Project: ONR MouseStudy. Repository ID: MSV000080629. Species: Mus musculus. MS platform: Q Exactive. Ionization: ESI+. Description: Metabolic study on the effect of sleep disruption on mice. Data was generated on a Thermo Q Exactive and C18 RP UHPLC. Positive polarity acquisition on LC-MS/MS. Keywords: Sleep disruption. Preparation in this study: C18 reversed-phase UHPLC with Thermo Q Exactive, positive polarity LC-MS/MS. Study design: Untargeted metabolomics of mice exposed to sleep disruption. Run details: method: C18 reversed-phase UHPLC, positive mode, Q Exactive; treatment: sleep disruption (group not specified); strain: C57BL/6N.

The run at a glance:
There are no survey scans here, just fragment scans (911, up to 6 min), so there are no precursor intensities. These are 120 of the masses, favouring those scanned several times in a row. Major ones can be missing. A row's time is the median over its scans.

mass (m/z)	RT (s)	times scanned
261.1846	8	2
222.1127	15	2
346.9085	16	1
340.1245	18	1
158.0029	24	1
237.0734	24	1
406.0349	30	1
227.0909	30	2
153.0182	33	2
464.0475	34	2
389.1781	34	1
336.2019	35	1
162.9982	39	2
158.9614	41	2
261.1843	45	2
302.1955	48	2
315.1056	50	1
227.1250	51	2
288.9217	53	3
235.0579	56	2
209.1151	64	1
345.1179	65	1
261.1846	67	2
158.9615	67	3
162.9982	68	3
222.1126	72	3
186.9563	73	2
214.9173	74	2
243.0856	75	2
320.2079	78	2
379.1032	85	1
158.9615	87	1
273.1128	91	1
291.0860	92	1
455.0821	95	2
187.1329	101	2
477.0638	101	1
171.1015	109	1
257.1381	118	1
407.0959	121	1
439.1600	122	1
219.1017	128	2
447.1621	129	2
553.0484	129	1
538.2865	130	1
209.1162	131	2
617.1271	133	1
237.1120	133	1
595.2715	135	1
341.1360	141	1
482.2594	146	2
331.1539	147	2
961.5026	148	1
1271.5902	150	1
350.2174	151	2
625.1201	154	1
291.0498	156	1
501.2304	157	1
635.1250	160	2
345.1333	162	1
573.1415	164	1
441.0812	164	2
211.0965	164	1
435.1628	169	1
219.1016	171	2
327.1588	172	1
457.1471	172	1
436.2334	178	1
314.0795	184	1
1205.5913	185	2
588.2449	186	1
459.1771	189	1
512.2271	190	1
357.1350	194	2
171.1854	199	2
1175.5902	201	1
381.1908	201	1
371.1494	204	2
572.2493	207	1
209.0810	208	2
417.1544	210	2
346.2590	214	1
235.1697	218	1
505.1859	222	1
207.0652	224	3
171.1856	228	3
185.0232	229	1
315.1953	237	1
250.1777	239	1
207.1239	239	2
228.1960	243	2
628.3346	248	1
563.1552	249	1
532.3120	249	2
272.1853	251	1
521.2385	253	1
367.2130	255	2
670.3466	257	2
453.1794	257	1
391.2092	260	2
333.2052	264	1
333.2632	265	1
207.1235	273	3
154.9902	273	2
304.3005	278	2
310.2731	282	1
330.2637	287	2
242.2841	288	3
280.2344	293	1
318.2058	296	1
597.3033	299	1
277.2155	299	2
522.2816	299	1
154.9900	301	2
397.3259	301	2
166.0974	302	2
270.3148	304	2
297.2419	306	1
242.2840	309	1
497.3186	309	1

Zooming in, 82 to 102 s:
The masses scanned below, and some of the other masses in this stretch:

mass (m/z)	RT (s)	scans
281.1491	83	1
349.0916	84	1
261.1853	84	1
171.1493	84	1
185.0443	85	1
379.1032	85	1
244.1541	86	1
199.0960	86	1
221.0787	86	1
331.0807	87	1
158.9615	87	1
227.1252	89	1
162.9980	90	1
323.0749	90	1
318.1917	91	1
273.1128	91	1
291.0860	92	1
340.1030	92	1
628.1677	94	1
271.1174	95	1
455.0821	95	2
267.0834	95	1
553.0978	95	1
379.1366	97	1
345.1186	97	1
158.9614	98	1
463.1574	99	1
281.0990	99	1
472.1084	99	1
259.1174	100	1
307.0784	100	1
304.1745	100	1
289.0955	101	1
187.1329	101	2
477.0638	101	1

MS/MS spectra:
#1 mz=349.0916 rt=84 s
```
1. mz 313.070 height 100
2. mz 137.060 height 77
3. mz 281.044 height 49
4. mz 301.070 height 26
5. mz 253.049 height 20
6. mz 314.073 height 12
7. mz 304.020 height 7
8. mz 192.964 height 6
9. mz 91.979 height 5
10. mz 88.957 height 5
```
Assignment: Ion C17H17O8+, likely [M+H]+ of C17H16O8; structure open. (p = 0.98).
Annotated peaks: m/z 137.060 C8H9O2+ | m/z 253.049 C15H9O4+ | m/z 281.044 C16H9O5+ | m/z 301.070 C16H13O6+ | m/z 313.070 C17H13O6+

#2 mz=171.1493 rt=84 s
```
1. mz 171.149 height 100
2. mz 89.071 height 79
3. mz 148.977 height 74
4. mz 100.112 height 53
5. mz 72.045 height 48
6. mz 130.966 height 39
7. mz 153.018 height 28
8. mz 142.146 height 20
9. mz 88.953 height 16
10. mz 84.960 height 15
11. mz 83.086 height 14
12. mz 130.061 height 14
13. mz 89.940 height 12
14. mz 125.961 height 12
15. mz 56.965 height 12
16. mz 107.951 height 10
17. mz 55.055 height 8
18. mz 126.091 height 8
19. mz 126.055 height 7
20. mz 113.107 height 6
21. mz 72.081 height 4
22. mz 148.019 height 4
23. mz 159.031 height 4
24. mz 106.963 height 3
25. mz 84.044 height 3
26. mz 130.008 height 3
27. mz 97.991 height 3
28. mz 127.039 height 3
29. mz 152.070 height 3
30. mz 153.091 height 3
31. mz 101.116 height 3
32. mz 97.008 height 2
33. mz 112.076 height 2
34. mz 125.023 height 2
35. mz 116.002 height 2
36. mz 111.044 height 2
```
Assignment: Ion C9H19N2O+, likely [M+H]+ of C9H18N2O; structure open. (p = 0.87).
Annotated peaks: m/z 55.055 C4H7+ | m/z 72.045 C3H6NO+ | m/z 72.081 C4H10N+ | m/z 83.086 C6H11+ | m/z 84.044 C4H6NO+ | m/z 89.071 C3H9N2O+ | m/z 100.112 C6H14N+ | m/z 113.107 C6H13N2+ | m/z 126.091 C7H12NO+ | m/z 171.149 precursor
Structure candidates for C9H18N2O [M+H]+, most likely first: 3-Cyclohexyl-1,1-dimethylurea, CN(C)C(=O)NC1CCCCC1, p=0.32 | 1-Cyclohexyl-3-ethylurea, CCNC(=O)NC1CCCCC1, p=0.04 | other, p=0.64

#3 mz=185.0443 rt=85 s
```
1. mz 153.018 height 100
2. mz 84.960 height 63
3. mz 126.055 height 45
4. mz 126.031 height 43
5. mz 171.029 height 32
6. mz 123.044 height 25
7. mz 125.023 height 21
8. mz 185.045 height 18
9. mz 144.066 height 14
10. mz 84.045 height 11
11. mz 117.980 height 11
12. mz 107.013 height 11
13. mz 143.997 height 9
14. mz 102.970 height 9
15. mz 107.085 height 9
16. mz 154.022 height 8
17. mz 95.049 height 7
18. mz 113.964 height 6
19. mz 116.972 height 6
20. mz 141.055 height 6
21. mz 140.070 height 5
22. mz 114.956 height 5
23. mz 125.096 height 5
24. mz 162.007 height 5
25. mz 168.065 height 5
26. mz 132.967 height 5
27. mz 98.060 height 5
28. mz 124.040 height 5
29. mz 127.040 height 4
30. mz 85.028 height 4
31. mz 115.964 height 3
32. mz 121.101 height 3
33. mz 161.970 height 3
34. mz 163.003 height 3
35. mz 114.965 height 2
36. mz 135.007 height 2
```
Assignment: [M+H]+ of C8H8O5; a weak lead is Methylgallate, COC(=O)c1cc(O)c(O)c(O)c1 or something close to it. (p = 0.56).
Annotated peaks: m/z 85.028 C4H5O2+ | m/z 95.049 C6H7O+ | m/z 123.044 C7H7O2+ | m/z 125.023 C6H5O3+ | m/z 126.031 C6H6O3+• | m/z 127.040 C6H7O3+ | m/z 141.055 C7H9O3+ | m/z 153.018 C7H5O4+ | m/z 171.029 C7H7O5+ | m/z 185.045 precursor
Structure candidates for C8H8O5 [M+H]+, most likely first: Methylgallate, COC(=O)c1cc(O)c(O)c(O)c1, p=0.29 | methyl 2-methyl-3-(2-oxo-1,3-dioxol-4-yl)prop-2-enoate, COC(=O)C(C)=Cc1coc(=O)o1, p=0.03 | other, p=0.68

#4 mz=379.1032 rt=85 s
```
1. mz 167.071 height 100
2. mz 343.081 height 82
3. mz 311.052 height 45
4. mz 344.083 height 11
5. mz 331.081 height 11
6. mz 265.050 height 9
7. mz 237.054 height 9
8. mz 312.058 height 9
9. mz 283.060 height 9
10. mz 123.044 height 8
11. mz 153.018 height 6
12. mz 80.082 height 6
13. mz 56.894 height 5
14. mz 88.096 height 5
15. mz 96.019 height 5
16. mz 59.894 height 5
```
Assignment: Ion C18H19O9+, likely [M+H]+ of C18H18O9; structure open. (p = 0.96).
Annotated peaks: m/z 123.044 C7H7O2+ | m/z 153.018 C7H5O4+ | m/z 167.071 C9H11O3+ | m/z 237.054 C15H9O3+ | m/z 265.050 C16H9O4+ | m/z 283.060 C16H11O5+ | m/z 331.081 C17H15O7+ | m/z 343.081 C18H15O7+

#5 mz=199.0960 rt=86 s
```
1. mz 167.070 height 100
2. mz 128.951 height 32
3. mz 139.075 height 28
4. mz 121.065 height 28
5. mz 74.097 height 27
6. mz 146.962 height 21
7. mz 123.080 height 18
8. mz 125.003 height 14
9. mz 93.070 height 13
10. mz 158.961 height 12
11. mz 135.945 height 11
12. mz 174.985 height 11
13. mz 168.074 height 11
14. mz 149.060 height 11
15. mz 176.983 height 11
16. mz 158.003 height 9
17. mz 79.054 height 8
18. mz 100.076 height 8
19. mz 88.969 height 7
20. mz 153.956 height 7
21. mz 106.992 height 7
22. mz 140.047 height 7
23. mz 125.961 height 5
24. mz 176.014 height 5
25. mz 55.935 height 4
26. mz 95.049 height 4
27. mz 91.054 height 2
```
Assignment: Ion C10H15O4+, likely [M+H]+ of C10H14O4; structure open. (p = 0.98).
Annotated peaks: m/z 79.054 C6H7+ | m/z 93.070 C7H9+ | m/z 121.065 C8H9O+ | m/z 123.080 C8H11O+ | m/z 139.075 C8H11O2+ | m/z 149.060 C9H9O2+ | m/z 167.070 C9H11O3+

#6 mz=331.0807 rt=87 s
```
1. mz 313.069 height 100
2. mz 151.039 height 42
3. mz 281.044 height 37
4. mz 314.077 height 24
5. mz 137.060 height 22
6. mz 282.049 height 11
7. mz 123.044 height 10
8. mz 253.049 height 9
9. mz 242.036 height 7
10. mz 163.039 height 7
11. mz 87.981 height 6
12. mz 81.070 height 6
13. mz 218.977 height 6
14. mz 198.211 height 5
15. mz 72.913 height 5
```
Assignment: Comes out with scan 1, and together they fit one molecule, C17H16O8, as [M+H]+ there and [M+H-H2O]+ here. So this ion is probably C17H15O7+.
Annotated peaks: m/z 81.070 C6H9+ | m/z 123.044 C7H7O2+ | m/z 137.060 C8H9O2+ | m/z 151.039 C8H7O3+ | m/z 163.039 C9H7O3+ | m/z 253.049 C15H9O4+ | m/z 281.044 C16H9O5+ | m/z 313.069 C17H13O6+ | m/z 314.077 C17H14O6+•

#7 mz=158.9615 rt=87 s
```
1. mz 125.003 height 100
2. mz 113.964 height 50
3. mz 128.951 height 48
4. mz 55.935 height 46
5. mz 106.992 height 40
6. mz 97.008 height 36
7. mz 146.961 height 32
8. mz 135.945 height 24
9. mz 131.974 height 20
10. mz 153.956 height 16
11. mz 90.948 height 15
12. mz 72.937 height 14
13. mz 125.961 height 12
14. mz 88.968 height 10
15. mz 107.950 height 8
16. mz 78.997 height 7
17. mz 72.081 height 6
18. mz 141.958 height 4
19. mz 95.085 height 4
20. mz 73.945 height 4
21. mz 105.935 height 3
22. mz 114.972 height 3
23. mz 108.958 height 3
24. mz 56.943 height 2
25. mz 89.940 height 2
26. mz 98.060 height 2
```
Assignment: Reads as salt cluster ion. (p = 0.80)

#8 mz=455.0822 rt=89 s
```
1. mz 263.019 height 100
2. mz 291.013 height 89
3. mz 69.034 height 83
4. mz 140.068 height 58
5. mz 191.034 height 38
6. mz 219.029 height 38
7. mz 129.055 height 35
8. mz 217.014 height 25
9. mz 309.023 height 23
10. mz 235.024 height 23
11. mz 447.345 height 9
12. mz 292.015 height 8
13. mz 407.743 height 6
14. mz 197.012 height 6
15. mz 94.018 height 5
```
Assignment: Best ion formula, uncertain: C19H19O13+. (p = 0.84).
Annotated peaks: m/z 69.034 C4H5O+ | m/z 129.055 C6H9O3+ | m/z 191.034 C10H7O4+ | m/z 219.029 C11H7O5+ | m/z 235.024 C11H7O6+ | m/z 263.019 C12H7O7+ | m/z 291.013 C13H7O8+ | m/z 309.023 C13H9O9+

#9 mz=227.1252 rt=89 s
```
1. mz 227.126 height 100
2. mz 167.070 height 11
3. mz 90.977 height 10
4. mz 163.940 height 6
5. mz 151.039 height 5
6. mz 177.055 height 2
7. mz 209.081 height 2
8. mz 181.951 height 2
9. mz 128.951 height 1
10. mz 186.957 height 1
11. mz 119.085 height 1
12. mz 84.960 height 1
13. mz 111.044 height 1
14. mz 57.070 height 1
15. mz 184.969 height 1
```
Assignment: Reads as inorganic or metal-containing ion. A better scan would help confirm this. (p = 0.72)

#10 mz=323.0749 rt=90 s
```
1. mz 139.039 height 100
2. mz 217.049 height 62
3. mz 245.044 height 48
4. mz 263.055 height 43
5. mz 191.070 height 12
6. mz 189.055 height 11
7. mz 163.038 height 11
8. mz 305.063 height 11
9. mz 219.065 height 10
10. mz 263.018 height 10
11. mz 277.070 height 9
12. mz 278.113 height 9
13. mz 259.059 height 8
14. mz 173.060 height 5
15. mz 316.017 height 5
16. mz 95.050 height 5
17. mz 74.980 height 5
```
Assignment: Ion C15H15O8+, likely [M+H]+ of C15H14O8; structure open. (p = 0.97). Likely class: Benzopyrans.
Annotated peaks: m/z 95.050 C6H7O+ | m/z 139.039 C7H7O3+ | m/z 163.038 C9H7O3+ | m/z 173.060 C11H9O2+ | m/z 189.055 C11H9O3+ | m/z 191.070 C11H11O3+ | m/z 217.049 C12H9O4+ | m/z 219.065 C12H11O4+ | m/z 245.044 C13H9O5+ | m/z 259.059 C14H11O5+ | m/z 263.018 C12H7O7+ | m/z 263.055 C13H11O6+ | m/z 277.070 C14H13O6+
Structure candidates for C15H14O8 [M+H]+, most likely first: O=C(O)CC1OC(=O)C=C1C1Oc2cc(O)cc(O)c2CC1O, p=0.21 | O=C(O)CC12OC(=O)CC1OC1Cc3c(O)cc(O)cc3OC12, p=0.10 | O=C1C=C(C2Oc3cc(O)cc(O)c3CC2O)CC(C(=O)O)O1, p=0.04 | other, p=0.65

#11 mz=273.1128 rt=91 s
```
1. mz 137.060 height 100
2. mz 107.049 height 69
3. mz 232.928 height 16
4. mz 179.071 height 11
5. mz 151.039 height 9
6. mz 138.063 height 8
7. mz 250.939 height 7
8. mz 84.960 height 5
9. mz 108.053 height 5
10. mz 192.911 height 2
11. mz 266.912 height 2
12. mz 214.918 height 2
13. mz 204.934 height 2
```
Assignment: Composition C16H17O4+; not identified further. (p = 1.00).
Annotated peaks: m/z 107.049 C7H7O+ | m/z 137.060 C8H9O2+ | m/z 151.039 C8H7O3+ | m/z 179.071 C10H11O3+

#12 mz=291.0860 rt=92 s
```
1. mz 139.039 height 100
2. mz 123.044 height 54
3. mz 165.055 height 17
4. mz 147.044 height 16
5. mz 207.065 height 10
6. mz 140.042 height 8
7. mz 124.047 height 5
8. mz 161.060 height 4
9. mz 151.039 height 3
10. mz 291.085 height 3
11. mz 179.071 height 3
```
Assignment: [M+H]+ of epicatechin (C15H14O6); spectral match. Oc1cc(O)c2c(c1)OC(c1ccc(O)c(O)c1)C(O)C2 The spectrum does not separate it from 3`,4,4`,5,7-Pentahydroxyflavan (Oc1cc(O)c2c(c1)OC(c1ccc(O)c(O)c1)CC2O).
Annotated peaks: m/z 123.044 C7H7O2+ | m/z 139.039 C7H7O3+ | m/z 147.044 C9H7O2+ | m/z 151.039 C8H7O3+ | m/z 161.060 C10H9O2+ | m/z 165.055 C9H9O3+ | m/z 179.071 C10H11O3+ | m/z 207.065 C11H11O4+ | m/z 291.085 precursor

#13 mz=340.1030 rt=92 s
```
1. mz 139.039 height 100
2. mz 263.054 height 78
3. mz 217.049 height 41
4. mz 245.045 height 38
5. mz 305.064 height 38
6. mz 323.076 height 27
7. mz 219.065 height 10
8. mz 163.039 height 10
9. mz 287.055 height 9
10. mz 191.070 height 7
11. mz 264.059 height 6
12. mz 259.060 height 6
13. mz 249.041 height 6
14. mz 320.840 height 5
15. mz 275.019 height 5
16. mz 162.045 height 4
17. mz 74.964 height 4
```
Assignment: Comes out with scan 10, and together they fit one molecule, C15H14O8, as [M+H]+ there and [M+NH4]+ here. So this ion is probably C15H18NO8+.
Annotated peaks: m/z 139.039 C7H7O3+ | m/z 163.039 C9H7O3+ | m/z 191.070 C11H11O3+ | m/z 217.049 C12H9O4+ | m/z 219.065 C12H11O4+ | m/z 245.045 C13H9O5+ | m/z 249.041 C12H9O6+ | m/z 259.060 C14H11O5+ | m/z 263.054 C13H11O6+ | m/z 287.055 C15H11O6+ | m/z 305.064 C15H13O7+ | m/z 323.076 C15H15O8+

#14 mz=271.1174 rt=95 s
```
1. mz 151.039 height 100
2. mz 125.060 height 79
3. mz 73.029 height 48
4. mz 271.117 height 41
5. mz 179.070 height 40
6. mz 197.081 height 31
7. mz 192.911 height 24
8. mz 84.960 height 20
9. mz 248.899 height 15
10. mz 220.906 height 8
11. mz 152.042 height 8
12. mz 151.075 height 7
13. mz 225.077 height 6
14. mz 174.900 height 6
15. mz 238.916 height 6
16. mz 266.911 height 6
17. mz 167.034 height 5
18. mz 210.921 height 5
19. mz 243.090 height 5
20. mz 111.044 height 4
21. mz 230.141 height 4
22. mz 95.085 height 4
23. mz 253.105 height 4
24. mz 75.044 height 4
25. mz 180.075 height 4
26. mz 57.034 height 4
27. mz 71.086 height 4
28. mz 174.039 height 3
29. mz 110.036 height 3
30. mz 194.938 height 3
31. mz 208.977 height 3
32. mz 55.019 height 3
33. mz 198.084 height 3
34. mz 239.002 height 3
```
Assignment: Best ion formula, uncertain: C13H19O6+. Another ion of the same compound would help confirm this. (p = 0.66).
Annotated peaks: m/z 73.029 C3H5O2+ | m/z 111.044 C6H7O2+ | m/z 125.060 C7H9O2+ | m/z 151.039 C8H7O3+ | m/z 151.075 C9H11O2+ | m/z 167.034 C8H7O4+ | m/z 179.070 C10H11O3+ | m/z 197.081 C10H13O4+ | m/z 225.077 C11H13O5+ | m/z 271.117 precursor

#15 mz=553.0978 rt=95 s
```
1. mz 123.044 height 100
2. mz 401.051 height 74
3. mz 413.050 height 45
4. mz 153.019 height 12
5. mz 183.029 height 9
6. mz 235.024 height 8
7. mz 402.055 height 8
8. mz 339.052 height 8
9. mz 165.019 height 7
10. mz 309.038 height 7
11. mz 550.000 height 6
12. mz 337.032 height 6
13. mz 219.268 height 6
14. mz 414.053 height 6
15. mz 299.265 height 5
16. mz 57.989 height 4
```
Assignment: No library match. Candidate ion formulas, none certain: C25H22NaO13+, score 0.18.

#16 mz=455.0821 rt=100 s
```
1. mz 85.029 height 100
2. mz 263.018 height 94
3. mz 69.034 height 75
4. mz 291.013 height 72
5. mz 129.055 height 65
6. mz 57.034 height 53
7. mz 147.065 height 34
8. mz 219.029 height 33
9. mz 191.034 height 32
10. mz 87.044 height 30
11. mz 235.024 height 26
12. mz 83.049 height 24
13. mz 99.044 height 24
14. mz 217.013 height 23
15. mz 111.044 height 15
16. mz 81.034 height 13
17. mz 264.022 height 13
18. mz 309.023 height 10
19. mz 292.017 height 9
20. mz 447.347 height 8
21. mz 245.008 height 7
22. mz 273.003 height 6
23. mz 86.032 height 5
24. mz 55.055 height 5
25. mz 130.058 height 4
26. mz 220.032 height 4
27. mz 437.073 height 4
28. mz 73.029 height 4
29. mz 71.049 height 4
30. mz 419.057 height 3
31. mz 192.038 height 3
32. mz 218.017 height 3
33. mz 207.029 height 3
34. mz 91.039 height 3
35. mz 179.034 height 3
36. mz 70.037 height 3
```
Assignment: Best ion formula, uncertain: C19H19O13+. (p = 0.83).
Annotated peaks: m/z 55.055 C4H7+ | m/z 57.034 C3H5O+ | m/z 69.034 C4H5O+ | m/z 81.034 C5H5O+ | m/z 83.049 C5H7O+ | m/z 85.029 C4H5O2+ | m/z 87.044 C4H7O2+ | m/z 99.044 C5H7O2+ | m/z 111.044 C6H7O2+ | m/z 129.055 C6H9O3+ | m/z 147.065 C6H11O4+ | m/z 191.034 C10H7O4+ | m/z 219.029 C11H7O5+ | m/z 235.024 C11H7O6+ | m/z 263.018 C12H7O7+ | m/z 291.013 C13H7O8+ | m/z 309.023 C13H9O9+

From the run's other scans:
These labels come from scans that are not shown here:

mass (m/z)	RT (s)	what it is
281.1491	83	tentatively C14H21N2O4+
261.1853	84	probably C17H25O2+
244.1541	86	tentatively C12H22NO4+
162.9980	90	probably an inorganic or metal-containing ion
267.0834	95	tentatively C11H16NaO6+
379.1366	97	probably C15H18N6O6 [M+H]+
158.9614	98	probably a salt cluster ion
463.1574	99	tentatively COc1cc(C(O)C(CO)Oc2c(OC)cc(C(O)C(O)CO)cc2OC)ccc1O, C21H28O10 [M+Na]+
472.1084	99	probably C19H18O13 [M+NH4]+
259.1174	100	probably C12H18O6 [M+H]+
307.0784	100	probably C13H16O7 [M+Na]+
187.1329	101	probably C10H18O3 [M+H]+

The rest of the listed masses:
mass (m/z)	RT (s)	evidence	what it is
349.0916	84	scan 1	probably C17H16O8 [M+H]+
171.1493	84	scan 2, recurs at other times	probably C9H18N2O [M+H]+ (perhaps background, or a peak's tail)
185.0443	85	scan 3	tentatively Methylgallate or an isomer, C8H8O5 [M+H]+
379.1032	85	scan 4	probably C18H18O9 [M+H]+
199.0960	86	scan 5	probably C10H14O4 [M+H]+
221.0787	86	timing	probably [M+Na]+ of the molecule that gives 199.0960 (C10H14O4)
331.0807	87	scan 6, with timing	probably [M+H-H2O]+ of the molecule that gives 349.0916 (C17H16O8)
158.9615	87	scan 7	probably a salt cluster ion
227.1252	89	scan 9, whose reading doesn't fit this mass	no label
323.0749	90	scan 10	probably C15H14O8 [M+H]+
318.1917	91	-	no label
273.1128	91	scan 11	C16H17O4+
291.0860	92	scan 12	putatively epicatechin or an isomer, C15H14O6 [M+H]+
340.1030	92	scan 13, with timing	probably [M+NH4]+ of the molecule that gives 323.0749 (C15H14O8)
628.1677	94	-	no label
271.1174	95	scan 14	tentatively C13H19O6+
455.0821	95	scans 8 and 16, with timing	probably [M+H]+ of the molecule that gives 472.1084 (C19H18O13)
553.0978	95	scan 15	no label
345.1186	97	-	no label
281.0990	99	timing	probably [M+Na]+ of the molecule that gives 259.1174 (C12H18O6)
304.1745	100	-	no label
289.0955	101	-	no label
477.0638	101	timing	probably [M+Na]+ of the molecule that gives 472.1084 (C19H18O13)

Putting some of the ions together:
- At 84 s, 2 masses probably come from one molecule, C17H16O8: 349.0916 [M+H]+ and 331.0807 [M+H-H2O]+.
- At 86 s, 2 masses probably come from one molecule, C10H14O4: 199.0960 [M+H]+ and 221.0787 [M+Na]+.
- At 90 s, 2 masses probably come from one molecule, C15H14O8: 323.0749 [M+H]+ and 340.1030 [M+NH4]+.
- At 99 s, 3 masses probably come from one molecule, C19H18O13: 472.1084 [M+NH4]+, 455.0821 [M+H]+ and 477.0638 [M+Na]+.
- At 100 s, 2 masses probably come from one molecule, C12H18O6: 259.1174 [M+H]+ and 281.0990 [M+Na]+.